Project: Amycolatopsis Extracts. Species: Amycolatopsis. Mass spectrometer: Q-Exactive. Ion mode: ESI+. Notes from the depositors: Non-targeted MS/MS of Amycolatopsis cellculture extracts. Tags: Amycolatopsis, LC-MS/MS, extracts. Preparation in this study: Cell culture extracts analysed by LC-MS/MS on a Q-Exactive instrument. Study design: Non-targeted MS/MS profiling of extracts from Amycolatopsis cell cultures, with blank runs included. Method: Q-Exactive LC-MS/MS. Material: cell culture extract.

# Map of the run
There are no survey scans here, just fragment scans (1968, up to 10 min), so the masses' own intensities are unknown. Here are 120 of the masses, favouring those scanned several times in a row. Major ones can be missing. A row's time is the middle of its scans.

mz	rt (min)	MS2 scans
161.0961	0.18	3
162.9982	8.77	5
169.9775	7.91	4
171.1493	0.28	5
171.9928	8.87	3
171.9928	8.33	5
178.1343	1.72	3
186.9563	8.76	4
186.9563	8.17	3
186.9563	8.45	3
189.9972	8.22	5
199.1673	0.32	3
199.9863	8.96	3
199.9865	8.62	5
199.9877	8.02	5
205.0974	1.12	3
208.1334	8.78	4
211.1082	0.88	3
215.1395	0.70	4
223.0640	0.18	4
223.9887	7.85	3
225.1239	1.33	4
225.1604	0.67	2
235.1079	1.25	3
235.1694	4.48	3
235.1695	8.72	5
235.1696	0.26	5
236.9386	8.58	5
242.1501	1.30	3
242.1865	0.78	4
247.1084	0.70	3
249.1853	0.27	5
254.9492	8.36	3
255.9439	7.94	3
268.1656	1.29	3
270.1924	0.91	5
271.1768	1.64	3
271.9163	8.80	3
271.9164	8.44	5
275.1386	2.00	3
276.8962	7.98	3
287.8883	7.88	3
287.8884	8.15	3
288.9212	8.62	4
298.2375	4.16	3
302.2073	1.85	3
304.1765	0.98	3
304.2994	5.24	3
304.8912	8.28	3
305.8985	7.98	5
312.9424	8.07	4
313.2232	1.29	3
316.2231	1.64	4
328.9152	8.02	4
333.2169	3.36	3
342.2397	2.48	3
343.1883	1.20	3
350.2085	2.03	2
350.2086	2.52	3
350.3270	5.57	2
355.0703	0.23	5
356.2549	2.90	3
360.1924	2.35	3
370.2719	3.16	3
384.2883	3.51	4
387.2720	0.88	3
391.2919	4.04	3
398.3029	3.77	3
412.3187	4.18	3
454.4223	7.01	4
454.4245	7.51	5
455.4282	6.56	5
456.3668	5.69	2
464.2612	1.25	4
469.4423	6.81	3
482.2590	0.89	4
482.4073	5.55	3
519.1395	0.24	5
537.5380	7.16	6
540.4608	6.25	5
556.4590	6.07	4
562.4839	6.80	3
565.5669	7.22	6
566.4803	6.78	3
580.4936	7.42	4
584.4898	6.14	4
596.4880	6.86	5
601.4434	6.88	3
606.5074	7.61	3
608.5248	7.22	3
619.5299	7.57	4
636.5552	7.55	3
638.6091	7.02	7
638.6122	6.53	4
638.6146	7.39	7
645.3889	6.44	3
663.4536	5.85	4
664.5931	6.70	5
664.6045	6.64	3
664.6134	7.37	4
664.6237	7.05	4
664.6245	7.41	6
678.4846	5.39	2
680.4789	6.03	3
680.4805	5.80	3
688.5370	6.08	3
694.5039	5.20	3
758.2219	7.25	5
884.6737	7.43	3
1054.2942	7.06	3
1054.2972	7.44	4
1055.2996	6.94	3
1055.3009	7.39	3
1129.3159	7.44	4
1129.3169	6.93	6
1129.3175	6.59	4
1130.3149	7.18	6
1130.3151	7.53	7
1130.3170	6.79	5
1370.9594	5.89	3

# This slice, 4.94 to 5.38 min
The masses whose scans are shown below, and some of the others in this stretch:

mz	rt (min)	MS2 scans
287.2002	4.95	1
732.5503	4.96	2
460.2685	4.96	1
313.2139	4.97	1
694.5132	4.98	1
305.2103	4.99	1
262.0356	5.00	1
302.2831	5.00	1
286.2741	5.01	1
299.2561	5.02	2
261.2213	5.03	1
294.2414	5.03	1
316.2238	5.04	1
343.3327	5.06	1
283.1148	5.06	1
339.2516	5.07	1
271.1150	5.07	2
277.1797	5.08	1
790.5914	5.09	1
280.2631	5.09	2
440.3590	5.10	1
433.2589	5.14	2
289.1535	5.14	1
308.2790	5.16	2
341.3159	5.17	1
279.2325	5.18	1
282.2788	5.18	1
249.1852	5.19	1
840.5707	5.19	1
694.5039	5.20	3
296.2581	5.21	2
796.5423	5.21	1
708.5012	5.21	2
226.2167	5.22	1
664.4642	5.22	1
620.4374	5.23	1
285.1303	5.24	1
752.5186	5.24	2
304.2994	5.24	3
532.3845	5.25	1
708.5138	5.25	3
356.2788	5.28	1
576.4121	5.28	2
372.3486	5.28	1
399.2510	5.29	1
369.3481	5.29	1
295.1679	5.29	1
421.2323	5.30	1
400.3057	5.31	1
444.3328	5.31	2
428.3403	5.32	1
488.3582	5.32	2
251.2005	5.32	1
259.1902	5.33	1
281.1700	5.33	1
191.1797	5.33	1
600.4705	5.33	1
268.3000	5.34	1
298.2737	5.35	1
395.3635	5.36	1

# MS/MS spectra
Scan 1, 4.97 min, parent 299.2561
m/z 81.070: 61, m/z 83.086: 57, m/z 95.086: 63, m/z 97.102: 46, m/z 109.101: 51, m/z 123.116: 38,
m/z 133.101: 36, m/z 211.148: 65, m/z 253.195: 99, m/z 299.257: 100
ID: Low-mass fragments fit 123.116 C9H15+, 97.102 C7H13+, 95.086 C7H11+, 83.086 C6H11+, 81.070 C6H9+.

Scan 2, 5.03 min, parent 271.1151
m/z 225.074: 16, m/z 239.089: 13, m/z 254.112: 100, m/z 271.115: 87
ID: Mass differences fit CH4O to 239.089, C2H6O to 225.074. Candidate ion formulas, none certain: C17H19OS+, score 0.79. Assuming C17H19OS+: peaks explained: 239.089 C16H15S+, 225.074 C15H13S+.

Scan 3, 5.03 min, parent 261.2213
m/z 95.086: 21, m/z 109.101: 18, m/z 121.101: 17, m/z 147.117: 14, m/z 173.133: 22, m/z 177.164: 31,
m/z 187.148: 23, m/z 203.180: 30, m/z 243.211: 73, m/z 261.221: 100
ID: Composition C18H29O+; not identified further. Estimated probability 1.00.
Peak assignments:
- 261.221 = precursor
- 243.211 = C18H27+
- 203.180 = C15H23+
- 187.148 = C14H19+
- 177.164 = C13H21+
- 173.133 = C13H17+
- 147.117 = C11H15+
- 121.101 = C9H13+
- 109.101 = C8H13+
- 95.086 = C7H11+

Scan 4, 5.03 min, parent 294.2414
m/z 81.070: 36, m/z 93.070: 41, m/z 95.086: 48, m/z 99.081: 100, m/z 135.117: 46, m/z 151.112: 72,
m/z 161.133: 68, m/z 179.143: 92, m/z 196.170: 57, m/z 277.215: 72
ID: Best ion formula, uncertain: C18H32NO2+. Estimated probability 0.80.
Peak assignments:
- 196.170 = C12H22NO+
- 179.143 = C12H19O+
- 161.133 = C12H17+
- 151.112 = C10H15O+
- 135.117 = C10H15+
- 99.081 = C6H11O+
- 95.086 = C7H11+
- 93.070 = C7H9+
- 81.070 = C6H9+

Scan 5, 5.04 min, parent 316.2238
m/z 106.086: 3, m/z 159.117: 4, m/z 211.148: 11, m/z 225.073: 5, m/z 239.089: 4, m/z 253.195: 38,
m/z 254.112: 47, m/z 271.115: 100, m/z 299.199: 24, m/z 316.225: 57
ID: Best ion formula, uncertain: C18H31NNaO2+. This ion alone may not settle the call. Much of the strong signal is not assigned to this ion.

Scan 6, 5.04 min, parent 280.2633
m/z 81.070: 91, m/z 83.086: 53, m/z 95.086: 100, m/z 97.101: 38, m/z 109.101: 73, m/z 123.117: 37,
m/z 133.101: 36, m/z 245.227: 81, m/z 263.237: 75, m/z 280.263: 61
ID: Composition C18H34NO+; not identified further. Estimated probability 0.99. Class: Fatty Acyls.
Peak assignments:
- 280.263 = precursor
- 263.237 = C18H31O+
- 245.227 = C18H29+
- 133.101 = C10H13+
- 123.117 = C9H15+
- 109.101 = C8H13+
- 97.101 = C7H13+
- 95.086 = C7H11+
- 83.086 = C6H11+
- 81.070 = C6H9+

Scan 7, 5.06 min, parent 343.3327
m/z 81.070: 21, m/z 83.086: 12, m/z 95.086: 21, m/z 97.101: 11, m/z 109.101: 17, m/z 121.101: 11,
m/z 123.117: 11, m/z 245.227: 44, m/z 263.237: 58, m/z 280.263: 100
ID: Ion C20H43N2O2+, likely [M+H]+ of C20H42N2O2; structure open. A better scan would help confirm this. Estimated probability 0.71.
Peak assignments:
- 280.263 = C18H34NO+
- 123.117 = C9H15+
- 121.101 = C9H13+
- 109.101 = C8H13+
- 97.101 = C7H13+
- 95.086 = C7H11+
- 83.086 = C6H11+
- 81.070 = C6H9+

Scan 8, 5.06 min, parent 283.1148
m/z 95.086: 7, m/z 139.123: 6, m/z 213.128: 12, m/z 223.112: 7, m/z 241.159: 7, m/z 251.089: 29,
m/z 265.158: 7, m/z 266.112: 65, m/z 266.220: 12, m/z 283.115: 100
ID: Mass differences fit CH4O to 251.089. Low-mass fragments fit 95.086 C7H11+. Candidate ion formulas, none certain: C18H19OS+, score 0.18.

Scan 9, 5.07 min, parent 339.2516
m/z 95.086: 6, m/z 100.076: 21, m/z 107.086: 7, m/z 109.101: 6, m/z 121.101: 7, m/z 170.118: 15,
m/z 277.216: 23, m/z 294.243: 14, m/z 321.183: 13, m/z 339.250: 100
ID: Best ion formula, uncertain: C18H36NaO4+. This ion alone may not settle the call.

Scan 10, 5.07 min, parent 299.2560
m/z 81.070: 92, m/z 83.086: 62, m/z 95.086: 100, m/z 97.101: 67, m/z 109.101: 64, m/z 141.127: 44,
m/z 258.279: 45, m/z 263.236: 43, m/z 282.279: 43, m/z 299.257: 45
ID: Low-mass fragments fit 97.101 C7H13+, 95.086 C7H11+, 83.086 C6H11+, 81.070 C6H9+.

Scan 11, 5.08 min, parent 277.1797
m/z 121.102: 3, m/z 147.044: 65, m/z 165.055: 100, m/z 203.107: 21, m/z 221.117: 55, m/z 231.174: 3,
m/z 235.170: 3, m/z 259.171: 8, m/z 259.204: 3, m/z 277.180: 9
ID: Composition C17H25O3+; not identified further. Estimated probability 1.00.
Peak assignments:
- 277.180 = precursor
- 259.171 = C17H23O2+
- 221.117 = C13H17O3+
- 203.107 = C13H15O2+
- 165.055 = C9H9O3+
- 147.044 = C9H7O2+

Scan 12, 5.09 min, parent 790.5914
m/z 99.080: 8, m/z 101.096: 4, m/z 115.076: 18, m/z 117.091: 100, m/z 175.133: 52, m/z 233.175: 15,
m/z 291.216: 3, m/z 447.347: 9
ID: Likely CC(O)COC(C)COC(C)COC(C)COC(C)COC(C)COC(C)COC(C)COC(C)COC(C)COC(C)COC(C)COC(C)CO (C39H80O14, [M+NH4]+). Estimated probability 0.76.
Possible structures for C39H80O14 [M+NH4]+ (probability):
- 0.76 CC(O)COC(C)COC(C)COC(C)COC(C)COC(C)COC(C)COC(C)COC(C)COC(C)COC(C)COC(C)COC(C)CO
- 0.24 not listed
Peak assignments:
- 233.175 = C12H25O4+
- 175.133 = C9H19O3+
- 117.091 = C6H13O2+
- 115.076 = C6H11O2+
- 99.080 = C6H11O+

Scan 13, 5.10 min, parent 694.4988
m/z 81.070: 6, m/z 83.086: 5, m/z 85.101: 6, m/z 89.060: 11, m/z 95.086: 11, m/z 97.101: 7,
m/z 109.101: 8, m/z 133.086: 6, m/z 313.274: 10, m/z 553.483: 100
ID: Composition C36H73NO9P+; not identified further. Estimated probability 0.99. Class: Glycerophospholipids.
Peak assignments:
- 553.483 = C34H65O5+
- 313.274 = C19H37O3+
- 109.101 = C8H13+
- 97.101 = C7H13+
- 95.086 = C7H11+
- 85.101 = C6H13+
- 83.086 = C6H11+
- 81.070 = C6H9+

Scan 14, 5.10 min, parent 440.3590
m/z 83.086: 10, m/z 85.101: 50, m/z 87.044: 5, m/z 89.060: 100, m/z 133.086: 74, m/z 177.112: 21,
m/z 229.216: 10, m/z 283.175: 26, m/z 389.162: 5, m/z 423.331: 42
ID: Ion C22H50NO7+, likely [M+NH4]+ of C22H46O7; structure open. Estimated probability 0.97. Class: Organooxygen compounds.
Possible structures for C22H46O7 [M+NH4]+ (probability):
- 0.45 CCCCCCCCCCOCCOCCOCCOCCOCCOCCO
- 0.06 CC(C)CCCCCCCOCCOCCOCCOCCOCCOCCO
- 0.49 not listed
Peak assignments:
- 423.331 = C22H47O7+
- 283.175 = C12H27O7+
- 229.216 = C14H29O2+
- 177.112 = C8H17O4+
- 133.086 = C6H13O3+
- 89.060 = C4H9O2+
- 87.044 = C4H7O2+
- 85.101 = C6H13+
- 83.086 = C6H11+

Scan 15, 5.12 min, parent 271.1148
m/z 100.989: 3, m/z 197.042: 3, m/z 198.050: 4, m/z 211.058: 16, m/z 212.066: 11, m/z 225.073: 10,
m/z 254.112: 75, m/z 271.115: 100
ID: Mass differences fit C2H6O to 225.073. Candidate ion formulas, none certain: C17H19OS+, score 0.82. Assuming C17H19OS+: assigned product ions: 225.073 C15H13S+, 211.058 C14H11S+.

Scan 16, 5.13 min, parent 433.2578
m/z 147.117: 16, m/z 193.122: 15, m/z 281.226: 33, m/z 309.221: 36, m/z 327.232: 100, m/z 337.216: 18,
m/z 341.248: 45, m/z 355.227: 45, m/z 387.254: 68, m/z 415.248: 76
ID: Composition C25H37O6+; not identified further. Estimated probability 0.99.
Peak assignments:
- 415.248 = C25H35O5+
- 387.254 = C24H35O4+
- 355.227 = C23H31O3+
- 341.248 = C23H33O2+
- 337.216 = C23H29O2+
- 327.232 = C22H31O2+
- 309.221 = C22H29O+
- 281.226 = C21H29+
- 193.122 = C12H17O2+
- 147.117 = C11H15+

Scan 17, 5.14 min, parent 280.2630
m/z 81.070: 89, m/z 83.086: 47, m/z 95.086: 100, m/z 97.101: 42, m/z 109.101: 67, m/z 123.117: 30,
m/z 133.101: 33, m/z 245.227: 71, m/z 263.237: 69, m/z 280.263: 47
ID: Composition C18H34NO+; not identified further. Estimated probability 0.99.
Peak assignments:
- 280.263 = precursor
- 263.237 = C18H31O+
- 245.227 = C18H29+
- 133.101 = C10H13+
- 123.117 = C9H15+
- 109.101 = C8H13+
- 97.101 = C7H13+
- 95.086 = C7H11+
- 83.086 = C6H11+
- 81.070 = C6H9+

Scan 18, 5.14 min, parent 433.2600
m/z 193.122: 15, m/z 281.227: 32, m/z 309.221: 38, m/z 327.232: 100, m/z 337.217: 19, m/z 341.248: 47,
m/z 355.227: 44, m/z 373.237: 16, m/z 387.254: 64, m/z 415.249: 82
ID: Ion C25H37O6+, likely [M+H]+ of C25H36O6; structure open. Estimated probability 0.80.
Peak assignments:
- 415.249 = C25H35O5+
- 387.254 = C24H35O4+
- 373.237 = C23H33O4+
- 355.227 = C23H31O3+
- 341.248 = C23H33O2+
- 337.217 = C23H29O2+
- 327.232 = C22H31O2+
- 309.221 = C22H29O+
- 281.227 = C21H29+
- 193.122 = C12H17O2+

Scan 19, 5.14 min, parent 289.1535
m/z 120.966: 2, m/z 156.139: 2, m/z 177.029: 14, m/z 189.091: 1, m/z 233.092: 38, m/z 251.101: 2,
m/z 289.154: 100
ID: Ion C12H27NaO4P+, likely [M+Na]+ of C12H27O4P; structure open. Estimated probability 0.99. Class: Organic phosphoric acids and derivatives.
Possible structures for C12H27O4P [M+Na]+ (probability):
- 0.27 Triisobutyl phosphate, CC(C)COP(=O)(OCC(C)C)OCC(C)C
- 0.06 Tributyl phosphate, CCCCOP(=O)(OCCCC)OCCCC
- 0.67 not listed
Peak assignments:
- 289.154 = precursor
- 233.092 = C8H19NaO4P+
- 177.029 = C4H11NaO4P+

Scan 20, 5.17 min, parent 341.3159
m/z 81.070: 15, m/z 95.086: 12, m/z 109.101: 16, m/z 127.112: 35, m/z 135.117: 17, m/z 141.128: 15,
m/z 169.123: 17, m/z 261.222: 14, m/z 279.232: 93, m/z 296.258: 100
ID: Best ion formula, uncertain: C20H41N2O2+. A better scan would help confirm this. Estimated probability 0.79.
Peak assignments:
- 296.258 = C18H34NO2+
- 169.123 = C10H17O2+
- 141.128 = C9H17O+
- 135.117 = C10H15+
- 127.112 = C8H15O+
- 109.101 = C8H13+
- 95.086 = C7H11+
- 81.070 = C6H9+

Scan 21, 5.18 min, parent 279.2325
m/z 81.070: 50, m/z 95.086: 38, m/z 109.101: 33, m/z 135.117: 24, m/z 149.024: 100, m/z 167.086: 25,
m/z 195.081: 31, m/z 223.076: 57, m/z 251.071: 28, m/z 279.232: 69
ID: Composition C18H31O2+; not identified further. Estimated probability 0.99.
Peak assignments:
- 279.232 = precursor
- 135.117 = C10H15+
- 109.101 = C8H13+
- 95.086 = C7H11+
- 81.070 = C6H9+

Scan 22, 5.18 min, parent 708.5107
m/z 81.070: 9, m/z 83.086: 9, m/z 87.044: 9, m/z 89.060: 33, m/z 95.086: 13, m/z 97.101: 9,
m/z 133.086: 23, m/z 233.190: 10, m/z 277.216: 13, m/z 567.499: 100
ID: Low-mass fragments fit 133.086 C6H13O3+, 97.101 C7H13+, 95.086 C7H11+, 89.060 C4H9O2+, 87.044 C4H7O2+, 83.086 C6H11+, 81.070 C6H9+.

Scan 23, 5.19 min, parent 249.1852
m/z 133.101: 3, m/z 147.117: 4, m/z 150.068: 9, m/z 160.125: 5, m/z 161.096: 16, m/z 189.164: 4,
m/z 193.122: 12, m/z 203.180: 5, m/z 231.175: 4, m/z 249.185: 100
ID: Composition C16H25O2+; not identified further. Estimated probability 0.99.
Peak assignments:
- 249.185 = precursor
- 231.175 = C16H23O+
- 203.180 = C15H23+
- 193.122 = C12H17O2+
- 189.164 = C14H21+
- 161.096 = C11H13O+
- 160.125 = C12H16+•
- 150.068 = C9H10O2+•
- 147.117 = C11H15+
- 133.101 = C10H13+

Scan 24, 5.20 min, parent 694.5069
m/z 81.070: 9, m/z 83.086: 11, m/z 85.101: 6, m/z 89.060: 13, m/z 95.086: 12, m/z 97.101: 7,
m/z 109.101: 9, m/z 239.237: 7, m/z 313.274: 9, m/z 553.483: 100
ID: Composition C36H73NO9P+; not identified further. Estimated probability 0.99. Class: Glycerophospholipids.
Peak assignments:
- 553.483 = C34H65O5+
- 313.274 = C19H37O3+
- 239.237 = C16H31O+
- 109.101 = C8H13+
- 97.101 = C7H13+
- 95.086 = C7H11+
- 85.101 = C6H13+
- 83.086 = C6H11+
- 81.070 = C6H9+

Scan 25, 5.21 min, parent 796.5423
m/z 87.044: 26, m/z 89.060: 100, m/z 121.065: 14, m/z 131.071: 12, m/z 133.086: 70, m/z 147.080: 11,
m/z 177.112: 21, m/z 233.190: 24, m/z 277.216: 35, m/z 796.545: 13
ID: Ion C40H78NO14+, likely [M+NH4]+ of C40H74O14; structure open. Estimated probability 0.97.
Possible structures for C40H74O14 [M+NH4]+ (probability):
- 0.48 Triton X-100.13, CC(C)(C)CC(C)(C)c1ccc(OCCOCCOCCOCCOCCOCCOCCOCCOCCOCCOCCOCCOCCO)cc1
- 0.15 CCCCCCCCc1ccc(OCCOCCOCCOCCOCCOCCOCCOCCOCCOCCOCCOCCOCCO)cc1
- 0.37 not listed
Peak assignments:
- 796.545 = precursor
- 277.216 = C18H29O2+
- 233.190 = C16H25O+
- 177.112 = C8H17O4+
- 147.080 = C10H11O+
- 133.086 = C6H13O3+
- 131.071 = C6H11O3+
- 121.065 = C8H9O+
- 89.060 = C4H9O2+
- 87.044 = C4H7O2+

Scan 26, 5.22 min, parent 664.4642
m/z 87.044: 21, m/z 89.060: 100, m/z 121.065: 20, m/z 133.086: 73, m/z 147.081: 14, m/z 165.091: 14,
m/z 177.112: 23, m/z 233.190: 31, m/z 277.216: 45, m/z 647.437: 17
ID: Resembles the [M+NH4]+ spectrum of Nonoxynol-9 (CCCCCCCCCc1ccc(OCCOCCOCCOCCOCCOCCOCCOCCOCCO)cc1, m/z 634.4525); the precursor differs by +CH2O. Ion C34H66NO11+, neutral C34H62O11. The scaffold is a hypothesis.
Peak assignments:
- 647.437 = C34H63O11+
- 277.216 = C18H29O2+
- 177.112 = C8H17O4+
- 165.091 = C10H13O2+
- 147.081 = C10H11O+
- 133.086 = C6H13O3+
- 121.065 = C8H9O+
- 89.060 = C4H9O2+
- 87.044 = C4H7O2+

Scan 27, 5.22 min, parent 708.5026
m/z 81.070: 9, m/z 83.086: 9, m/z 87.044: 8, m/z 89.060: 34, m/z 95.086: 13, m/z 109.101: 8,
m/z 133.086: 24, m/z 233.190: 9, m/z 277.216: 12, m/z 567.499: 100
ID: Low-mass fragments fit 133.086 C6H13O3+, 109.101 C8H13+, 95.086 C7H11+, 89.060 C4H9O2+, 87.044 C4H7O2+, 83.086 C6H11+, 81.070 C6H9+. Candidate ion formulas, none certain: C40H70NO9+, score 0.33.

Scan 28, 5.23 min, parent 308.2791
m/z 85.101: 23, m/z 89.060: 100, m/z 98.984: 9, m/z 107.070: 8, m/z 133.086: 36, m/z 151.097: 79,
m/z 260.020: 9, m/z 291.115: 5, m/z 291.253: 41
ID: [M+NH4]+ of C16H34O4; a weak lead is 2-[2-(2-decoxyethoxy)ethoxy]ethanol, CCCCCCCCCCOCCOCCOCCO or something close to it. Estimated probability 0.56.
Peak assignments:
- 291.253 = C16H35O4+
- 151.097 = C6H15O4+
- 107.070 = C4H11O3+
- 85.101 = C6H13+

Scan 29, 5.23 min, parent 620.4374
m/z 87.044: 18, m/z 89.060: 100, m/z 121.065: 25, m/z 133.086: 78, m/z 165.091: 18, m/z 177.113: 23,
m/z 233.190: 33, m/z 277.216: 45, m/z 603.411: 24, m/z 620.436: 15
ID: Level 3: related to the [M+NH4]+ ion of Nonoxynol-9, CCCCCCCCCc1ccc(OCCOCCOCCOCCOCCOCCOCCOCCOCCO)cc1, with -CH2 (-14.0157 Da). Likely C32H58O10, observed as [M+NH4]+. Probably one CH2 fewer (demethylated form or lower homolog); the site is not known. The scaffold is a hypothesis.
Peak assignments:
- 620.436 = precursor
- 603.411 = C32H59O10+
- 277.216 = C18H29O2+
- 233.190 = C16H25O+
- 177.113 = C8H17O4+
- 165.091 = C10H13O2+
- 133.086 = C6H13O3+
- 121.065 = C8H9O+
- 89.060 = C4H9O2+
- 87.044 = C4H7O2+

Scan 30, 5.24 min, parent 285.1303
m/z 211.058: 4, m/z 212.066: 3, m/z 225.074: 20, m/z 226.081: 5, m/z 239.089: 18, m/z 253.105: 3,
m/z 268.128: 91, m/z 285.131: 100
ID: Ion C18H21OS+, likely [M+H]+ of C18H20OS; structure open. Estimated probability 0.78.
Peak assignments:
- 285.131 = precursor
- 268.128 = C18H20S+•
- 239.089 = C16H15S+
- 225.074 = C15H13S+
- 211.058 = C14H11S+

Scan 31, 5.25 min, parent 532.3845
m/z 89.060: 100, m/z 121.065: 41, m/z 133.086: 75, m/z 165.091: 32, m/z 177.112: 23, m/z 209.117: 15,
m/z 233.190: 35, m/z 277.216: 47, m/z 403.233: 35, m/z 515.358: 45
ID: Likely CC(C)(C)CC(C)(C)c1ccc(OCCOCCOCCOCCOCCOCCOCCO)cc1 (C28H50O8, [M+NH4]+). Estimated probability 0.78. Class: Benzene and substituted derivatives.
Possible structures for C28H50O8 [M+NH4]+ (probability):
- 0.78 CC(C)(C)CC(C)(C)c1ccc(OCCOCCOCCOCCOCCOCCOCCO)cc1
- 0.22 not listed
Peak assignments:
- 515.358 = C28H51O8+
- 403.233 = C20H35O8+ (piece *c1ccc(OCCOCCOCCOCCOCCOCCOCCO)cc1)
- 277.216 = C18H29O2+ (piece *CCOCCOc1ccc(C(C)(C)CC(C)(C)C)cc1)
- 233.190 = C16H25O+ (piece *CCOc1ccc(C(C)(C)CC(C)(C)C)cc1)
- 209.117 = C12H17O3+
- 165.091 = C10H13O2+
- 121.065 = C8H9O+

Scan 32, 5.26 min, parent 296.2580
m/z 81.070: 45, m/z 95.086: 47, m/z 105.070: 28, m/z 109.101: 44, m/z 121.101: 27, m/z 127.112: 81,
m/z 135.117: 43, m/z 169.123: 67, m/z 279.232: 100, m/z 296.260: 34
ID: Composition C18H34NO2+; not identified further. Estimated probability 0.98.
Peak assignments:
- 296.260 = precursor
- 279.232 = C18H31O2+
- 169.123 = C10H17O2+
- 135.117 = C10H15+
- 127.112 = C8H15O+
- 121.101 = C9H13+
- 109.101 = C8H13+
- 105.070 = C8H9+
- 95.086 = C7H11+
- 81.070 = C6H9+

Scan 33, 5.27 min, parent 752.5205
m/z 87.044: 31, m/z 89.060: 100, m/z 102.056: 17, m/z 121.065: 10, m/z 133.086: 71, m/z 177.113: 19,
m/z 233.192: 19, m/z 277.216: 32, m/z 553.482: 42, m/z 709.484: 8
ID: [M+NH4]+ of C38H70O13; best candidate, uncertain: CC(C)(C)CC(C)(C)c1ccc(OCCOCCOCCOCCOCCOCCOCCOCCOCCOCCOCCOCCO)cc1. Estimated probability 0.55.
Possible structures for C38H70O13 [M+NH4]+ (probability):
- 0.55 CC(C)(C)CC(C)(C)c1ccc(OCCOCCOCCOCCOCCOCCOCCOCCOCCOCCOCCOCCO)cc1
- 0.08 CCCCCCCCc1ccc(OCCOCCOCCOCCOCCOCCOCCOCCOCCOCCOCCOCCO)cc1
- 0.37 not listed
Peak assignments:
- 553.482 = C34H65O5+
- 277.216 = C18H29O2+
- 177.113 = C8H17O4+
- 133.086 = C6H13O3+
- 121.065 = C8H9O+
- 89.060 = C4H9O2+
- 87.044 = C4H7O2+

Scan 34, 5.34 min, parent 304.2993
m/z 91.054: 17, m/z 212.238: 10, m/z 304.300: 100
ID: [M]+ of C21H38N; a weak lead is Benzododecinium, CCCCCCCCCCCC[N+](C)(C)Cc1ccccc1 or something close to it. Estimated probability 0.63. Class: Benzene and substituted derivatives.
Peak assignments:
- 304.300 = precursor
- 212.238 = C14H30N+
- 91.054 = C7H7+

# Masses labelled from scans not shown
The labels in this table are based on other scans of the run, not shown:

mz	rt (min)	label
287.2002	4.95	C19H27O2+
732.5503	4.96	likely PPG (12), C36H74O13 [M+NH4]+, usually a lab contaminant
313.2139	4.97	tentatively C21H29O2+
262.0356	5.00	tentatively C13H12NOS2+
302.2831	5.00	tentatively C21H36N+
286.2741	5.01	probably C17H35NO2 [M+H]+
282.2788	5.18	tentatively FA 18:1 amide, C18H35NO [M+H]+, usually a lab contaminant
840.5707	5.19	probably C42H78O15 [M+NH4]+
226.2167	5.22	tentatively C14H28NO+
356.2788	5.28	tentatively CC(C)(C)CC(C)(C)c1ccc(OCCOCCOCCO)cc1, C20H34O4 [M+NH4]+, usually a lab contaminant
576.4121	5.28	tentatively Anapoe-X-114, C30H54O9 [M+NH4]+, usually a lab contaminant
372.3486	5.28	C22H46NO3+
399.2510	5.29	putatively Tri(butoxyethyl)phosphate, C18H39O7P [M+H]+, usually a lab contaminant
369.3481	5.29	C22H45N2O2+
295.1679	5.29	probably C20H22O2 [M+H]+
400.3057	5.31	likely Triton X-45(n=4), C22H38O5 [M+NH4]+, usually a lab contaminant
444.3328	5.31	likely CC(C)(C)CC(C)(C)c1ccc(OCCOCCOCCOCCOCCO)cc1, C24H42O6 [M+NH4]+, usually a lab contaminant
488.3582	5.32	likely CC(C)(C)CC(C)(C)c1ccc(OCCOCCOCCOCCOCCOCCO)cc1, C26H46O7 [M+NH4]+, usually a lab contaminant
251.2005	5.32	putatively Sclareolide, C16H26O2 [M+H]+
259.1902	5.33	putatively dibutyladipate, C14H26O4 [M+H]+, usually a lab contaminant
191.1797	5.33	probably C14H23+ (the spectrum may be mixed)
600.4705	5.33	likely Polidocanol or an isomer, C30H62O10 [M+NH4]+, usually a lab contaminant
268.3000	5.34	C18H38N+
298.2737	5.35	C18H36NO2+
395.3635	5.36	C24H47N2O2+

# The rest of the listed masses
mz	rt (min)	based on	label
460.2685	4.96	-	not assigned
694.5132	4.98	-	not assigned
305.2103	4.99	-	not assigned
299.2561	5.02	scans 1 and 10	not assigned
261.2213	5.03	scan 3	C18H29O+
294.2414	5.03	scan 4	tentatively C18H32NO2+
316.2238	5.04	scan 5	tentatively C18H31NNaO2+ (the spectrum may be mixed)
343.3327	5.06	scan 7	probably C20H42N2O2 [M+H]+
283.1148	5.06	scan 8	not assigned
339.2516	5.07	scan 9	tentatively C18H36NaO4+
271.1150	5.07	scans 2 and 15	not assigned
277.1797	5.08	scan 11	C17H25O3+
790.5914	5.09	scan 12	likely CC(O)COC(C)COC(C)COC(C)COC(C)COC(C)COC(C)COC(C)COC(C)COC(C)COC(C)COC(C)COC(C)CO, C39H80O14 [M+NH4]+, usually a lab contaminant
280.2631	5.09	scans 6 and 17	C18H34NO+
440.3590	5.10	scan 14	probably C22H46O7 [M+NH4]+
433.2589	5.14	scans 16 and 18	probably C25H36O6 [M+H]+
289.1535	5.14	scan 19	probably C12H27O4P [M+Na]+
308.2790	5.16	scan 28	tentatively 2-[2-(2-decoxyethoxy)ethoxy]ethanol or an isomer, C16H34O4 [M+NH4]+, usually a lab contaminant
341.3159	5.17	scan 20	tentatively C20H41N2O2+
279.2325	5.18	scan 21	C18H31O2+
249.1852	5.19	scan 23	C16H25O2+
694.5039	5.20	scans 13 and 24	C36H73NO9P+
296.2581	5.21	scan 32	C18H34NO2+
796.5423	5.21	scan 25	probably C40H74O14 [M+NH4]+
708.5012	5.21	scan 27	not assigned
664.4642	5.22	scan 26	probably C34H62O11 [M+NH4]+, in a PEG-type series, so probably a contaminant
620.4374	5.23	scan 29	probably C32H58O10 [M+NH4]+, in a PEG-type series, so probably a contaminant
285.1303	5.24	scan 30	probably C18H20OS [M+H]+
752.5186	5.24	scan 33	tentatively CC(C)(C)CC(C)(C)c1ccc(OCCOCCOCCOCCOCCOCCOCCOCCOCCOCCOCCOCCO)cc1, C38H70O13 [M+NH4]+, usually a lab contaminant
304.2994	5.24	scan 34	tentatively Benzododecinium or an isomer, C21H38N [M]+, usually a lab contaminant
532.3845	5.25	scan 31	likely CC(C)(C)CC(C)(C)c1ccc(OCCOCCOCCOCCOCCOCCOCCO)cc1, C28H50O8 [M+NH4]+, usually a lab contaminant
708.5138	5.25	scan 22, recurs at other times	not assigned (perhaps background, or a peak's tail)
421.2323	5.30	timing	probably [M+Na]+ of the molecule that gives 399.2510 (putatively Tri(butoxyethyl)phosphate), usually a lab contaminant
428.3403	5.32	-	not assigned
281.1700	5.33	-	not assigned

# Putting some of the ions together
- At 5.29 min, 2 masses probably come from one molecule, putatively Tri(butoxyethyl)phosphate (C18H39O7P), usually a lab contaminant: 399.2510 [M+H]+ and 421.2323 [M+Na]+.